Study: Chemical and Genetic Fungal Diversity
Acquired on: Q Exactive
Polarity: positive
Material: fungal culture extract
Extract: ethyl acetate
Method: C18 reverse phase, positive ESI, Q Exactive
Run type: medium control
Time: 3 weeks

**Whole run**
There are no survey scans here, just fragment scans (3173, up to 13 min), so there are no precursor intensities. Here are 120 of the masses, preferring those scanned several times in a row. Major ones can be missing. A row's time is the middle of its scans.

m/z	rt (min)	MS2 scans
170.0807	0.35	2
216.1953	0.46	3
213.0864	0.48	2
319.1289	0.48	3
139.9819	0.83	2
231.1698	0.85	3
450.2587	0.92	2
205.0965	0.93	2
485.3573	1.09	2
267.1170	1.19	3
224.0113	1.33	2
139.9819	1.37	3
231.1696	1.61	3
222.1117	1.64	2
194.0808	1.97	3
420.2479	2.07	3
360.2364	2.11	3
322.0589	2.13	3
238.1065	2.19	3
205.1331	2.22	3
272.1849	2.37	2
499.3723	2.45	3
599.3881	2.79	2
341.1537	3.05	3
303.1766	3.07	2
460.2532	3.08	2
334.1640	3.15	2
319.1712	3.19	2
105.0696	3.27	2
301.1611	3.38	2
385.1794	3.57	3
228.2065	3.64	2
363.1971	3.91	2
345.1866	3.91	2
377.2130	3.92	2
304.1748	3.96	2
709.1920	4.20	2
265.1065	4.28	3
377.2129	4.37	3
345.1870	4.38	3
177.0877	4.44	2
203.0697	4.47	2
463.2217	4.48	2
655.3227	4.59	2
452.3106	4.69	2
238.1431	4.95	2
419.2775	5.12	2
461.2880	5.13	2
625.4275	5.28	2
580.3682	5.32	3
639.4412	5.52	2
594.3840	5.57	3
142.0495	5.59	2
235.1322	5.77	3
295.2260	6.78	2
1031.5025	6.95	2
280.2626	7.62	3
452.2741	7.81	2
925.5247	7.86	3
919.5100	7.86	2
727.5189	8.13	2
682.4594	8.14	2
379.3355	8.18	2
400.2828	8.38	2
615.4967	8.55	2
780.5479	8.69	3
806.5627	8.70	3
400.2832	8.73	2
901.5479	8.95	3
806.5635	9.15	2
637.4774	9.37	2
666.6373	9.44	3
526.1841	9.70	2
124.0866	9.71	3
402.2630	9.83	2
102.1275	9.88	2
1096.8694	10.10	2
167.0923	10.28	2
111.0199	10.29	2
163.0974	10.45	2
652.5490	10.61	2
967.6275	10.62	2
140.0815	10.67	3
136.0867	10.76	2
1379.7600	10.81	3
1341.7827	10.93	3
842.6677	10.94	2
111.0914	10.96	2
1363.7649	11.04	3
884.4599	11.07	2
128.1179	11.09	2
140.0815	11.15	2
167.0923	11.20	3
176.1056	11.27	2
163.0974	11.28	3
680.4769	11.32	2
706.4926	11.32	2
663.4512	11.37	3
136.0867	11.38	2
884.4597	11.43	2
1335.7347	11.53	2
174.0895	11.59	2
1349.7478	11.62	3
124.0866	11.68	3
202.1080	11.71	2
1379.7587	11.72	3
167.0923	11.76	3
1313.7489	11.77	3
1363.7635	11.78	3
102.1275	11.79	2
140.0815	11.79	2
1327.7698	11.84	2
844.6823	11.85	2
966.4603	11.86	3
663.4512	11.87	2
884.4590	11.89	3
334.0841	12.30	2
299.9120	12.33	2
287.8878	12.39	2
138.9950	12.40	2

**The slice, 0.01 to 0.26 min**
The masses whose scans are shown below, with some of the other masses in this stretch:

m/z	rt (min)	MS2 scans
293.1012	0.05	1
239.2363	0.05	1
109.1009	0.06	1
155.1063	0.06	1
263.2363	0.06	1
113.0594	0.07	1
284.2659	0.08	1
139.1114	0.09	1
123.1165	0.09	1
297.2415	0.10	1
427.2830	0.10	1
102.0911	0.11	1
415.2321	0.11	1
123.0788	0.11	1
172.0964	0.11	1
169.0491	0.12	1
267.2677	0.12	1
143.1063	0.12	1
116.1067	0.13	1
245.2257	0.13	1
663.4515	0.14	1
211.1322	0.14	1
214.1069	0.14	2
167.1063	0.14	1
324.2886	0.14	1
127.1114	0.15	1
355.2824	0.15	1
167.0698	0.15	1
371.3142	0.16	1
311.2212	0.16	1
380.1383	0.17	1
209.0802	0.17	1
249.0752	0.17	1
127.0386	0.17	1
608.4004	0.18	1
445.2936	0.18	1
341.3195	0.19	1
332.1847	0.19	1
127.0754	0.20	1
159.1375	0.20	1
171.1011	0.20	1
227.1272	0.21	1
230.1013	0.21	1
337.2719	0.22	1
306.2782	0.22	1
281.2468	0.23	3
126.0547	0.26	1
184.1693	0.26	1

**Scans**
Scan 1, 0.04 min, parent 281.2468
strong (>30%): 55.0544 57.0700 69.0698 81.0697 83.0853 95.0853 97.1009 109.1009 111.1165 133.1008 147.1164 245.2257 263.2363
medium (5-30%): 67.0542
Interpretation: Composition C18H33O2+; not identified further. Likely class: Fatty Acyls.
Peak formulas, by exact mass: 55.0544 = C4H7+ | 57.0700 = C4H9+ | 67.0542 = C5H7+ | 69.0698 = C5H9+ | 81.0697 = C6H9+ | 83.0853 = C6H11+ (loss of C12H22O2) | 95.0853 = C7H11+ (loss of C11H22O2) | 97.1009 = C7H13+ (loss of C11H20O2) | 109.1009 = C8H13+ (loss of C10H20O2) | 111.1165 = C8H15+ (loss of C10H18O2) | 133.1008 = C10H13+ | 147.1164 = C11H15+ | 245.2257 = C18H29+ (loss of 2 H2O) | 263.2363 = C18H31O+ (loss of H2O)

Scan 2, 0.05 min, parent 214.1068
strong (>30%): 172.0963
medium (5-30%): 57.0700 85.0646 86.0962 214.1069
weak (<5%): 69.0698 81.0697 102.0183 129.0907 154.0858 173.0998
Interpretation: Composition C10H16NO4+; not identified further.
Peak formulas, by exact mass: 57.0700 = C4H9+ (loss of C6H7NO4) | 85.0646 = C5H9O+ (loss of C5H7NO3) | 86.0962 = C5H12N+ (loss of C5H4O4) | 172.0963 = C8H14NO3+ (loss of C2H2O) | 214.1069 = C10H16NO4+ (precursor)

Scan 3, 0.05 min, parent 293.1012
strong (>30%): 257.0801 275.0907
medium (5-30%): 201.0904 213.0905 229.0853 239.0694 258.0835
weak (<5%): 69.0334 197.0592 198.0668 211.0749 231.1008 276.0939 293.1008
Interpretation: [M+H]+ of Altenuene (C15H16O6); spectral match. COc1cc(O)c2c(c1)C1=CC(O)C(O)CC1(C)OC2=O.
Peak formulas, by exact mass: 69.0334 = C4H5O+ | 197.0592 = C13H9O2+ | 201.0904 = C13H13O2+ (loss of C2H4O4) | 211.0749 = C14H11O2+ | 213.0905 = C14H13O2+ (loss of CH4O4) | 229.0853 = C14H13O3+ (loss of CH2O2 + H2O) | 231.1008 = C14H15O3+ (loss of CH2O3) | 239.0694 = C15H11O3+ (loss of 3 H2O) | 257.0801 = C15H13O4+ (loss of 2 H2O) | 275.0907 = C15H15O5+ (loss of H2O) | 293.1008 = C15H17O6+ (precursor)

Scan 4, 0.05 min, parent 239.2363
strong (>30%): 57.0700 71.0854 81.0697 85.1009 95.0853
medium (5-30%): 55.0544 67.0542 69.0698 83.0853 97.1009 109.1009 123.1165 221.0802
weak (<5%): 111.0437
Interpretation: Composition C16H31O+; not identified further.
Peak formulas, by exact mass: 55.0544 = C4H7+ (loss of C12H24O) | 57.0700 = C4H9+ (loss of C12H22O) | 67.0542 = C5H7+ (loss of C11H24O) | 69.0698 = C5H9+ (loss of C11H22O) | 71.0854 = C5H11+ (loss of C11H20O) | 81.0697 = C6H9+ (loss of C10H22O) | 83.0853 = C6H11+ (loss of C10H20O) | 85.1009 = C6H13+ (loss of C10H18O) | 95.0853 = C7H11+ (loss of C9H20O) | 97.1009 = C7H13+ (loss of C9H18O) | 109.1009 = C8H13+ (loss of C8H18O) | 123.1165 = C9H15+ (loss of C7H16O)

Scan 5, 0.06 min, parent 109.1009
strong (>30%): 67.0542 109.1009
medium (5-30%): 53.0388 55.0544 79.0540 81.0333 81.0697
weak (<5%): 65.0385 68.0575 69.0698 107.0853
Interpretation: Composition C8H13+; not identified further.
Peak formulas, by exact mass: 53.0388 = C4H5+ (loss of C4H8) | 55.0544 = C4H7+ (loss of C4H6) | 67.0542 = C5H7+ (loss of C3H6) | 79.0540 = C6H7+ (loss of C2H6) | 81.0697 = C6H9+ (loss of C2H4) | 109.1009 = C8H13+ (precursor)

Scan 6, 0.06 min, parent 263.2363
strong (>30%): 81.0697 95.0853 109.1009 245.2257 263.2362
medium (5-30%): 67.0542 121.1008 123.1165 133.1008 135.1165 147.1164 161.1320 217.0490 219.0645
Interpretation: Composition C18H31O+; not identified further.
Peak formulas, by exact mass: 67.0542 = C5H7+ (loss of C13H24O) | 81.0697 = C6H9+ (loss of C12H22O) | 95.0853 = C7H11+ (loss of C11H20O) | 109.1009 = C8H13+ (loss of C10H18O) | 121.1008 = C9H13+ (loss of C9H18O) | 123.1165 = C9H15+ (loss of C9H16O) | 133.1008 = C10H13+ (loss of C8H18O) | 135.1165 = C10H15+ (loss of C8H16O) | 147.1164 = C11H15+ (loss of C7H16O) | 161.1320 = C12H17+ (loss of C6H14O) | 245.2257 = C18H29+ (loss of H2O) | 263.2362 = C18H31O+ (precursor)

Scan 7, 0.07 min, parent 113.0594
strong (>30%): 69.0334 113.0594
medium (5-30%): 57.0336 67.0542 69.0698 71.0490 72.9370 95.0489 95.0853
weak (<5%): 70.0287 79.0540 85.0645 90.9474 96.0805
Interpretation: Composition C6H9O2+; not identified further.
Peak formulas, by exact mass: 57.0336 = C3H5O+ (loss of C3H4O) | 67.0542 = C5H7+ (loss of CH2O2) | 69.0334 = C4H5O+ (loss of C2H4O) | 69.0698 = C5H9+ (loss of CO2) | 71.0490 = C4H7O+ (loss of C2H2O) | 85.0645 = C5H9O+ (loss of CO) | 95.0489 = C6H7O+ (loss of H2O) | 113.0594 = C6H9O2+ (precursor)
Chance of each structure for C6H10O3 [M+H-H2O]+: (Hydroxyethyl)methacrylate, C=C(C)C(=O)OCCO, p=0.14 | none of these, p=0.86

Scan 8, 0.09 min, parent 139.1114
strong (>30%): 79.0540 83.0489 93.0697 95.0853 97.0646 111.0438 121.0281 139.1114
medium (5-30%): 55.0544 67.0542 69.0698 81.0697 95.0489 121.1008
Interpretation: Composition C9H15O+; not identified further.
Peak formulas, by exact mass: 55.0544 = C4H7+ (loss of C5H8O) | 67.0542 = C5H7+ (loss of C4H8O) | 69.0698 = C5H9+ (loss of C4H6O) | 79.0540 = C6H7+ (loss of C3H8O) | 81.0697 = C6H9+ (loss of C3H6O) | 83.0489 = C5H7O+ (loss of C4H8) | 93.0697 = C7H9+ (loss of C2H6O) | 95.0489 = C6H7O+ (loss of C3H8) | 95.0853 = C7H11+ (loss of C2H4O) | 97.0646 = C6H9O+ (loss of C3H6) | 121.1008 = C9H13+ (loss of H2O) | 139.1114 = C9H15O+ (precursor)
Chance of each structure for C9H14O [M+H]+: 2,4-Nonadienal, CCCCC=CC=CC=O, p=0.25 | none of these, p=0.75

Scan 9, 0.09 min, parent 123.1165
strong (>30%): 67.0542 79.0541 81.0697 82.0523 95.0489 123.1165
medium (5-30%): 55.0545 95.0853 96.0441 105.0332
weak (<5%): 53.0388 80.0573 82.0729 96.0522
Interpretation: Composition C9H15+; not identified further.
Peak formulas, by exact mass: 55.0545 = C4H7+ (loss of C5H8) | 67.0542 = C5H7+ (loss of C4H8) | 79.0541 = C6H7+ (loss of C3H8) | 81.0697 = C6H9+ (loss of C3H6) | 95.0853 = C7H11+ (loss of C2H4) | 123.1165 = C9H15+ (precursor)

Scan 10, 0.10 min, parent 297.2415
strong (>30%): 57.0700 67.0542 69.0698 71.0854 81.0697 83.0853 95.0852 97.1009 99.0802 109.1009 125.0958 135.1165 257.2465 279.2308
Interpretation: Composition C18H33O3+; not identified further.
Peak formulas, by exact mass: 57.0700 = C4H9+ | 67.0542 = C5H7+ | 69.0698 = C5H9+ | 71.0854 = C5H11+ | 81.0697 = C6H9+ | 83.0853 = C6H11+ | 95.0852 = C7H11+ | 97.1009 = C7H13+ | 99.0802 = C6H11O+ (loss of C12H22O2) | 109.1009 = C8H13+ (loss of C10H20O3) | 125.0958 = C8H13O+ (loss of C10H20O2) | 135.1165 = C10H15+ (loss of C8H18O3) | 279.2308 = C18H31O2+ (loss of H2O)

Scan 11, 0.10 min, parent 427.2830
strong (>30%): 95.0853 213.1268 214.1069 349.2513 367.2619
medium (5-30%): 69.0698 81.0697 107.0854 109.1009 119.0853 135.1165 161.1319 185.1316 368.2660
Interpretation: Composition C27H39O4+; not identified further.
Peak formulas, by exact mass: 69.0698 = C5H9+ | 81.0697 = C6H9+ | 95.0853 = C7H11+ | 107.0854 = C8H11+ | 109.1009 = C8H13+ | 119.0853 = C9H11+ | 135.1165 = C10H15+ | 161.1319 = C12H17+ | 185.1316 = C14H17+ | 213.1268 = C15H17O+ | 349.2513 = C25H33O+ (loss of C2H6O3) | 367.2619 = C25H35O2+ (loss of C2H4O2)

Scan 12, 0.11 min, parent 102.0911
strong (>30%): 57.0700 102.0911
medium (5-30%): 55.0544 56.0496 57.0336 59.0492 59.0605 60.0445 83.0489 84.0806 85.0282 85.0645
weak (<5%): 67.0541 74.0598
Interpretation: Composition C5H12NO+; not identified further.
Peak formulas, by exact mass: 55.0544 = C4H7+ (loss of CH5NO) | 56.0496 = C3H6N+ (loss of C2H6O) | 57.0336 = C3H5O+ (loss of C2H7N) | 57.0700 = C4H9+ (loss of CH3NO) | 59.0492 = C3H7O+ (loss of C2H5N) | 60.0445 = C2H6NO+ (loss of C3H6) | 67.0541 = C5H7+ (loss of H2O + NH3) | 74.0598 = C3H8NO+ (loss of C2H4) | 84.0806 = C5H10N+ (loss of H2O) | 85.0645 = C5H9O+ (loss of NH3) | 102.0911 = C5H12NO+ (precursor)

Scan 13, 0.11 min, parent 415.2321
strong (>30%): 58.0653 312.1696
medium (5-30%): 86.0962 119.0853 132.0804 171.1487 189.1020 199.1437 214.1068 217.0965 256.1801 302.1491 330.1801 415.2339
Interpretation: C22H30N4O4, [M+H]+: Tentoxin or an isomer (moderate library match). CC(C)CC1NC(=O)C(C)N(C)C(=O)CNC(=O)C(=Cc2ccccc2)N(C)C1=O.
Peak formulas, by exact mass: 58.0653 = C3H8N+ | 86.0962 = C5H12N+ | 132.0804 = C9H10N+ | 171.1487 = C9H19N2O+ | 189.1020 = C11H13N2O+ | 199.1437 = C10H19N2O2+ | 217.0965 = C12H13N2O2+ (loss of C10H18N2O2) | 256.1801 = C16H22N3+ (loss of C6H9NO4) | 302.1491 = C16H20N3O3+ (loss of C6H11NO) | 312.1696 = C18H22N3O2+ (loss of C4H9NO2) | 330.1801 = C18H24N3O3+ (loss of C4H7NO) | 415.2339 = C22H31N4O4+ (precursor)

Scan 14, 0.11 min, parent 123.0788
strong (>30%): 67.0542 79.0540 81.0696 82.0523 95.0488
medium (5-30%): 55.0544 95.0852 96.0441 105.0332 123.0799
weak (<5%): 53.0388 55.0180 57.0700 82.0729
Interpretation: Composition C8H11O+; not identified further.
Peak formulas, by exact mass: 55.0544 = C4H7+ (loss of C4H4O) | 67.0542 = C5H7+ (loss of C3H4O) | 79.0540 = C6H7+ (loss of C2H4O) | 81.0696 = C6H9+ (loss of C2H2O) | 95.0488 = C6H7O+ (loss of C2H4) | 95.0852 = C7H11+ (loss of CO) | 123.0799 = C8H11O+ (precursor)

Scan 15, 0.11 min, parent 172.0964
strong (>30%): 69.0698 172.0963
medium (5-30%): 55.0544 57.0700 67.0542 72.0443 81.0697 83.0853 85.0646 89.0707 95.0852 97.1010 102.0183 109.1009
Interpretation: Composition C8H14NO3+; not identified further.
Peak formulas, by exact mass: 55.0544 = C4H7+ (loss of C4H7NO3) | 57.0700 = C4H9+ (loss of C4H5NO3) | 67.0542 = C5H7+ (loss of C3H7NO3) | 69.0698 = C5H9+ (loss of C3H5NO3) | 72.0443 = C3H6NO+ (loss of C5H8O2) | 81.0697 = C6H9+ (loss of C2H5NO3) | 83.0853 = C6H11+ (loss of C2H3NO3) | 85.0646 = C5H9O+ (loss of C3H5NO2) | 95.0852 = C7H11+ (loss of CH3NO3) | 97.1010 = C7H13+ (loss of CHNO3) | 102.0183 = C3H4NO3+ (loss of C5H10) | 172.0963 = C8H14NO3+ (precursor)

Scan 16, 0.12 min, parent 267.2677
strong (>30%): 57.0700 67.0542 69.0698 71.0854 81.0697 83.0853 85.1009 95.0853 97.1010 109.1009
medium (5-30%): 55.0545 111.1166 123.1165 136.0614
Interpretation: C18H35O+; most likely C18H34O as [M+H]+. No structure assigned.
Peak formulas, by exact mass: 55.0545 = C4H7+ | 57.0700 = C4H9+ | 67.0542 = C5H7+ | 69.0698 = C5H9+ (loss of C13H26O) | 71.0854 = C5H11+ (loss of C13H24O) | 81.0697 = C6H9+ (loss of C12H26O) | 83.0853 = C6H11+ (loss of C12H24O) | 85.1009 = C6H13+ (loss of C12H22O) | 95.0853 = C7H11+ (loss of C11H24O) | 97.1010 = C7H13+ (loss of C11H22O) | 109.1009 = C8H13+ (loss of C10H22O) | 111.1166 = C8H15+ (loss of C10H20O) | 123.1165 = C9H15+ (loss of C9H20O)
Chance of each structure for C18H34O [M+H]+: octadec-1-yn-3-ol, C#CC(O)CCCCCCCCCCCCCCC, p=0.05 | octadec-1-en-5-one, C=CCCC(=O)CCCCCCCCCCCCC, p=0.05 | octadec-17-en-6-one, C=CCCCCCCCCCCC(=O)CCCCC, p=0.04 | none of these, p=0.86

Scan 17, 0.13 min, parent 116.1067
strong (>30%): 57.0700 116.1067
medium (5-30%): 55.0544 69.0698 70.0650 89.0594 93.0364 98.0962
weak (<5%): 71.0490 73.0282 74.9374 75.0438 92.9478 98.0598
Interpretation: Composition C6H14NO+; not identified further.
Peak formulas, by exact mass: 55.0544 = C4H7+ (loss of C2H7NO) | 57.0700 = C4H9+ (loss of C2H5NO) | 69.0698 = C5H9+ (loss of CH5NO) | 70.0650 = C4H8N+ (loss of C2H6O) | 71.0490 = C4H7O+ (loss of C2H7N) | 98.0962 = C6H12N+ (loss of H2O) | 116.1067 = C6H14NO+ (precursor)

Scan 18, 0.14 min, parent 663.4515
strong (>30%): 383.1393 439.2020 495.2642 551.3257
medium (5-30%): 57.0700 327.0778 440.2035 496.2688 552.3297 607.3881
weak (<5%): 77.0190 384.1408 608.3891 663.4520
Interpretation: Neutral formula C42H63O4P ([M+H]+); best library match Tris(2,4-di-tert-butylphenyl)phosphate, SMILES CC(C)(C)c1ccc(OP(=O)(Oc2ccc(C(C)(C)C)cc2C(C)(C)C)Oc2ccc(C(C)(C)C)cc2C(C)(C)C)c(C(C)(C)C)c1.
Peak formulas, by exact mass: 327.0778 = C18H16O4P+ | 383.1393 = C22H24O4P+ | 439.2020 = C26H32O4P+ | 495.2642 = C30H40O4P+ (loss of C12H24) | 551.3257 = C34H48O4P+ (loss of C8H16) | 607.3881 = C38H56O4P+ (loss of C4H8) | 663.4520 = C42H64O4P+ (precursor)

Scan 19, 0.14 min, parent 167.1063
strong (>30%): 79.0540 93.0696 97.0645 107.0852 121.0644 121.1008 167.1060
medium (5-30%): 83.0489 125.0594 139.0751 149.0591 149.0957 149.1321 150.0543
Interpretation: Composition C10H15O2+; not identified further.
Peak formulas, by exact mass: 79.0540 = C6H7+ (loss of C4H8O2) | 83.0489 = C5H7O+ (loss of C5H8O) | 93.0696 = C7H9+ (loss of C3H6O2) | 97.0645 = C6H9O+ (loss of C4H6O) | 107.0852 = C8H11+ (loss of C2H4O2) | 121.0644 = C8H9O+ (loss of C2H6O) | 121.1008 = C9H13+ (loss of CH2O2) | 125.0594 = C7H9O2+ (loss of C3H6) | 139.0751 = C8H11O2+ (loss of C2H4) | 149.0957 = C10H13O+ (loss of H2O) | 167.1060 = C10H15O2+ (precursor)

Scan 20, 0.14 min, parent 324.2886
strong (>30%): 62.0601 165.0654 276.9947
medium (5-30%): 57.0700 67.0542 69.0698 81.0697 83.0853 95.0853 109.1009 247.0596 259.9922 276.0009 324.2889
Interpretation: N-acylethanolamine; NAE 18:2; C20H37NO2; [M+H]+. The chain is known only by its carbons and double bonds.
Peak formulas, by exact mass: 57.0700 = C4H9+ | 62.0601 = C2H8NO+ | 67.0542 = C5H7+ | 69.0698 = C5H9+ | 81.0697 = C6H9+ | 83.0853 = C6H11+ | 95.0853 = C7H11+ | 109.1009 = C8H13+ | 324.2889 = C20H38NO2+ (precursor)

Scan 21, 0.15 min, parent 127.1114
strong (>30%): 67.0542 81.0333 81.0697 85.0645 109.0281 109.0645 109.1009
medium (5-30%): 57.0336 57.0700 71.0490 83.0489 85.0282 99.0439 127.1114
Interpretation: C8H15O+; most likely C8H14O as [M+H]+. No structure assigned.
Peak formulas, by exact mass: 57.0336 = C3H5O+ (loss of C5H10) | 57.0700 = C4H9+ (loss of C4H6O) | 67.0542 = C5H7+ (loss of C3H8O) | 71.0490 = C4H7O+ (loss of C4H8) | 81.0697 = C6H9+ (loss of C2H6O) | 83.0489 = C5H7O+ (loss of C3H8) | 85.0645 = C5H9O+ (loss of C3H6) | 109.1009 = C8H13+ (loss of H2O) | 127.1114 = C8H15O+ (precursor)

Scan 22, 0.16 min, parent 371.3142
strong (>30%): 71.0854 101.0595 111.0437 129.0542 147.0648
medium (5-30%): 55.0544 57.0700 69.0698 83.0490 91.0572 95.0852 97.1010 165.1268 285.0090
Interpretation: [M+H]+ of C22H42O4. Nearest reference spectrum Di(2-ethylhexyl) adipate, CCCCC(CC)COC(=O)CCCCC(=O)OCC(CC)CCCC; the fit is partial, so an isomer is as likely.
Peak formulas, by exact mass: 55.0544 = C4H7+ | 57.0700 = C4H9+ | 71.0854 = C5H11+ | 83.0490 = C5H7O+ | 101.0595 = C5H9O2+ | 111.0437 = C6H7O2+ | 129.0542 = C6H9O3+ | 147.0648 = C6H11O4+

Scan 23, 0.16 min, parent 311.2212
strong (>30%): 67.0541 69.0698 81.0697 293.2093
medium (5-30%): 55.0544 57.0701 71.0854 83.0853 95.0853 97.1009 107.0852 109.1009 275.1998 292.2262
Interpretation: Composition C18H31O4+; not identified further.
Peak formulas, by exact mass: 55.0544 = C4H7+ | 57.0701 = C4H9+ | 67.0541 = C5H7+ | 69.0698 = C5H9+ | 71.0854 = C5H11+ | 81.0697 = C6H9+ | 83.0853 = C6H11+ | 95.0853 = C7H11+ | 97.1009 = C7H13+ | 107.0852 = C8H11+ | 109.1009 = C8H13+ | 275.1998 = C18H27O2+ (loss of 2 H2O) | 293.2093 = C18H29O3+ (loss of H2O)

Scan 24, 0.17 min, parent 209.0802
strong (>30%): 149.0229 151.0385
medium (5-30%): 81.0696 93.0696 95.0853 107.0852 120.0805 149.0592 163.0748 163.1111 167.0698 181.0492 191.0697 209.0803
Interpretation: Composition C11H13O4+; not identified further. Possibly formed in the source.
Peak formulas, by exact mass: 81.0696 = C6H9+ (loss of C5H4O4) | 93.0696 = C7H9+ (loss of C4H4O4) | 95.0853 = C7H11+ (loss of C4H2O4) | 107.0852 = C8H11+ (loss of C3H2O4) | 149.0229 = C8H5O3+ (loss of C3H8O) | 149.0592 = C9H9O2+ (loss of C2H4O2) | 151.0385 = C8H7O3+ (loss of C3H6O) | 163.0748 = C10H11O2+ (loss of CH2O2) | 167.0698 = C9H11O3+ (loss of C2H2O) | 181.0492 = C9H9O4+ (loss of C2H4) | 191.0697 = C11H11O3+ (loss of H2O) | 209.0803 = C11H13O4+ (precursor)

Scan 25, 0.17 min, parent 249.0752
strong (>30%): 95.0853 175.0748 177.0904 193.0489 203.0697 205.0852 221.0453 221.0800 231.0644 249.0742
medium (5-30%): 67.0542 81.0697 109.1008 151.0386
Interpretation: Composition C13H13O5+; not identified further.
Peak formulas, by exact mass: 67.0542 = C5H7+ (loss of C8H6O5) | 81.0697 = C6H9+ (loss of C7H4O5) | 151.0386 = C8H7O3+ (loss of C5H6O2) | 175.0748 = C11H11O2+ (loss of C2H2O3) | 177.0904 = C11H13O2+ (loss of C2O3) | 193.0489 = C10H9O4+ (loss of C3H4O) | 203.0697 = C12H11O3+ (loss of CH2O2) | 205.0852 = C12H13O3+ (loss of CO2) | 221.0800 = C12H13O4+ (loss of CO) | 231.0644 = C13H11O4+ (loss of H2O) | 249.0742 = C13H13O5+ (precursor)

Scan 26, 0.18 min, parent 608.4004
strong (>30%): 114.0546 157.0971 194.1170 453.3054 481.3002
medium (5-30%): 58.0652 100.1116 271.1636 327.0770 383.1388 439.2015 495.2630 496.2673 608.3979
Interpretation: C31H54N5O7+; most likely C31H53N5O7 as [M+H]+. No structure assigned.
Peak formulas, by exact mass: 58.0652 = C3H8N+ | 100.1116 = C6H14N+ | 114.0546 = C5H8NO2+ | 157.0971 = C7H13N2O2+ | 194.1170 = C11H16NO2+ | 271.1636 = C13H23N2O4+ | 453.3054 = C23H41N4O5+ (loss of C8H13NO2) | 481.3002 = C24H41N4O6+ (loss of C7H13NO) | 608.3979 = C31H54N5O7+ (precursor)
Chance of each structure for C31H53N5O7 [M+H]+: CCC(C)C1NC(=O)C2CCCN2C(=O)C(C(C)CC)OC(=O)CCNC(=O)C(C)N(C)C(=O)C(C(C)CC)N(C)C1=O, p=0.07 | CCC(C)C1N=C(O)C2CCCN2C(=O)C(CC(C)C)OC(=O)CCN=C(O)C(C)N(C)C(=O)C(C(C)CC)N(C)C1=O, p=0.06 | none of these, p=0.87

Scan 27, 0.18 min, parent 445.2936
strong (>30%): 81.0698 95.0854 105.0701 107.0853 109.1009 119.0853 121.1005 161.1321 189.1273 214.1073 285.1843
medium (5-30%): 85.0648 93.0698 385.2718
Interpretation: C27H41O5+; most likely C27H40O5 as [M+H]+. No structure assigned.
Peak formulas, by exact mass: 81.0698 = C6H9+ | 85.0648 = C5H9O+ | 93.0698 = C7H9+ | 95.0854 = C7H11+ | 105.0701 = C8H9+ | 107.0853 = C8H11+ | 109.1009 = C8H13+ | 119.0853 = C9H11+ | 121.1005 = C9H13+ | 161.1321 = C12H17+ | 189.1273 = C13H17O+ | 285.1843 = C19H25O2+ (loss of C8H16O3) | 385.2718 = C25H37O3+ (loss of C2H4O2)
Chance of each structure for C27H40O5 [M+H]+: CC1COC2(OC3CC4C5CCC6CC(O)CCC6(C)C5CC(=O)C4(C)C3C2C)C(=O)C1, p=0.09 | CC1COC2(OC3CC4C5CC(=O)C6CC(O)CCC6(C)C5CCC4(C)C3C2C)C(=O)C1, p=0.06 | CC(=O)OC1CCC2(C)C3CCC4(C)C(CC5CCCCC54C(C)=O)C3CC(=O)C2(O)C1, p=0.04 | COC(=O)CCC(C)C1CCC2C3CCC4CC(OC(C)=O)CCC4(C)C3=CC(=O)C12C, p=0.04 | none of these, p=0.77

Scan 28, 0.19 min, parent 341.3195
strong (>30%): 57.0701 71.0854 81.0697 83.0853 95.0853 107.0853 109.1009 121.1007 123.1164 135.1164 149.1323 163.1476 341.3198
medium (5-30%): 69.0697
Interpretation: Composition C25H41+; not identified further.
Peak formulas, by exact mass: 57.0701 = C4H9+ | 69.0697 = C5H9+ | 71.0854 = C5H11+ | 81.0697 = C6H9+ | 83.0853 = C6H11+ | 95.0853 = C7H11+ | 107.0853 = C8H11+ | 109.1009 = C8H13+ | 121.1007 = C9H13+ | 123.1164 = C9H15+ | 135.1164 = C10H15+ | 149.1323 = C11H17+ (loss of C14H24) | 163.1476 = C12H19+ (loss of C13H22) | 341.3198 = C25H41+ (precursor)

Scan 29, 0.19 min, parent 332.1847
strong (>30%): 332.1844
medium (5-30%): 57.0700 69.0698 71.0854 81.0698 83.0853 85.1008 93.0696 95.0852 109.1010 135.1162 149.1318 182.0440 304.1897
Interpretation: Composition C19H26NO4+; not identified further.
Peak formulas, by exact mass: 57.0700 = C4H9+ | 69.0698 = C5H9+ | 71.0854 = C5H11+ | 81.0698 = C6H9+ | 83.0853 = C6H11+ | 85.1008 = C6H13+ | 93.0696 = C7H9+ | 95.0852 = C7H11+ | 109.1010 = C8H13+ | 135.1162 = C10H15+ (loss of C9H11NO4) | 149.1318 = C11H17+ (loss of C8H9NO4) | 182.0440 = C8H8NO4+ (loss of C11H18) | 304.1897 = C18H26NO3+ (loss of CO) | 332.1844 = C19H26NO4+ (precursor)

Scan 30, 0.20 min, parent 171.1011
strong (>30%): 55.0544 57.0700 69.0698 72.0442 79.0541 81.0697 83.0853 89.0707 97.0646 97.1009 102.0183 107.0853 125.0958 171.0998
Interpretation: Precursor loses CH2O2 to 125.0958, CH2O2 + H2O to 107.0853, C2H2O3 to 97.1009. Small ions: 125.0958 C8H13O+, 107.0853 C8H11+, 97.1009 C7H13+, 97.0646 C6H9O+, 83.0853 C6H11+, 81.0697 C6H9+, 79.0541 C6H7+, 69.0698 C5H9+, 57.0700 C4H9+, 55.0544 C4H7+. Formula: undetermined. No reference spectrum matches.

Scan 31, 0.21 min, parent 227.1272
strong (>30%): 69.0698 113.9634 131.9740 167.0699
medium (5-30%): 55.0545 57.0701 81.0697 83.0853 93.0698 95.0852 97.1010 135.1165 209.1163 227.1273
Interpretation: C12H19O4+; most likely C12H18O4 as [M+H]+. No structure assigned.
Peak formulas, by exact mass: 55.0545 = C4H7+ (loss of C8H12O4) | 57.0701 = C4H9+ (loss of C8H10O4) | 69.0698 = C5H9+ (loss of C7H10O4) | 81.0697 = C6H9+ (loss of C6H10O4) | 83.0853 = C6H11+ (loss of C6H8O4) | 93.0698 = C7H9+ (loss of C5H10O4) | 95.0852 = C7H11+ (loss of C5H8O4) | 97.1010 = C7H13+ (loss of C5H6O4) | 135.1165 = C10H15+ (loss of C2H4O4) | 167.0699 = C9H11O3+ (loss of C3H8O) | 209.1163 = C12H17O3+ (loss of H2O) | 227.1273 = C12H19O4+ (precursor)

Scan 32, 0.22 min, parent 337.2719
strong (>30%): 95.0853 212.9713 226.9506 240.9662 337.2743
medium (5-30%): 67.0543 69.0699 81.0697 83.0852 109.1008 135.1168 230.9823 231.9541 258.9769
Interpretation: Tentative composition C21H37O3+. Some main peaks are unassigned, so the spectrum may be mixed.

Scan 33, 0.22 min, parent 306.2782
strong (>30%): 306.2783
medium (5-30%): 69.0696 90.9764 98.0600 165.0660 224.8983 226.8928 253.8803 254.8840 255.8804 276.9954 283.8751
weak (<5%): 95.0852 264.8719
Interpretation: Tentative composition C20H36NO+. A better scan would help confirm this.

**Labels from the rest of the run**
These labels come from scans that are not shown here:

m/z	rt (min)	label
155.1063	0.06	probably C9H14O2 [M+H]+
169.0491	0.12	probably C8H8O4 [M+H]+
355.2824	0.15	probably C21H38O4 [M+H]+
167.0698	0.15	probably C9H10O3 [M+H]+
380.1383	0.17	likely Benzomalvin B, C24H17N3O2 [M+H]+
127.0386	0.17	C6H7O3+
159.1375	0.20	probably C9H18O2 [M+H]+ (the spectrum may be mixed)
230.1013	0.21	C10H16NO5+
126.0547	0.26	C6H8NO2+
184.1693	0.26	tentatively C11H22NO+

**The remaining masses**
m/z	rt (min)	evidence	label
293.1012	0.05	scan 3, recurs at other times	putatively Altenuene, C15H16O6 [M+H]+ (perhaps background, or a peak's tail)
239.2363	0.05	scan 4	C16H31O+
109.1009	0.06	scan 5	C8H13+
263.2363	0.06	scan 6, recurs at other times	C18H31O+ (perhaps background, or a peak's tail)
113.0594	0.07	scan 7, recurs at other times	C6H9O2+ (perhaps background, or a peak's tail)
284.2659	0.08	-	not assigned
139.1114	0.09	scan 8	C9H15O+
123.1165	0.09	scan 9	C9H15+
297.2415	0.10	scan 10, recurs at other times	C18H33O3+ (perhaps background, or a peak's tail)
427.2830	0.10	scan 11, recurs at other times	C27H39O4+ (perhaps background, or a peak's tail)
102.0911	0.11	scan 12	C5H12NO+
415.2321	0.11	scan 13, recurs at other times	tentatively Tentoxin or an isomer, C22H30N4O4 [M+H]+ (perhaps background, or a peak's tail)
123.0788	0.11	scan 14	C8H11O+
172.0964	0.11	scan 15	C8H14NO3+
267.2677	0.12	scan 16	probably C18H34O [M+H]+
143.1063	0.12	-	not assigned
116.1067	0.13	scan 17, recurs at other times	C6H14NO+ (perhaps background, or a peak's tail)
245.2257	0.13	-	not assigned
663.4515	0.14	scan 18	putatively Tris(2,4-di-tert-butylphenyl)phosphate, C42H63O4P [M+H]+, usually a lab contaminant
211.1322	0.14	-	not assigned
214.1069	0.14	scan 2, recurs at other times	C10H16NO4+ (perhaps background, or a peak's tail)
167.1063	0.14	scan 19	C10H15O2+
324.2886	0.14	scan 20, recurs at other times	NAE 18:2, C20H37NO2 [M+H]+ (perhaps background, or a peak's tail)
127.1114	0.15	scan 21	probably C8H14O [M+H]+
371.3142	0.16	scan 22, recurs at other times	tentatively Di(2-ethylhexyl) adipate or an isomer, C22H42O4 [M+H]+, usually a lab contaminant (perhaps background, or a peak's tail)
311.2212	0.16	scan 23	C18H31O4+
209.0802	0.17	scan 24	C11H13O4+
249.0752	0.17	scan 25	C13H13O5+
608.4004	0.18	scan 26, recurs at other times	probably C31H53N5O7 [M+H]+ (perhaps background, or a peak's tail)
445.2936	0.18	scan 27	probably C27H40O5 [M+H]+
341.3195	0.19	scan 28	C25H41+
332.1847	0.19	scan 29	C19H26NO4+
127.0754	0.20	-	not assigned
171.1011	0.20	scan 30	not assigned
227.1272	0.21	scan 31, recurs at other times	probably C12H18O4 [M+H]+ (perhaps background, or a peak's tail)
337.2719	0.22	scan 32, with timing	probably [M+H-H2O]+ of the molecule that gives 355.2824 (C21H38O4)
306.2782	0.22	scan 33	tentatively C20H36NO+
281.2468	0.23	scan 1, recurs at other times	C18H33O2+ (perhaps background, or a peak's tail)

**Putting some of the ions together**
- At 0.15 min, 2 masses probably come from one molecule, C21H38O4: 355.2824 [M+H]+ and 337.2719 [M+H-H2O]+.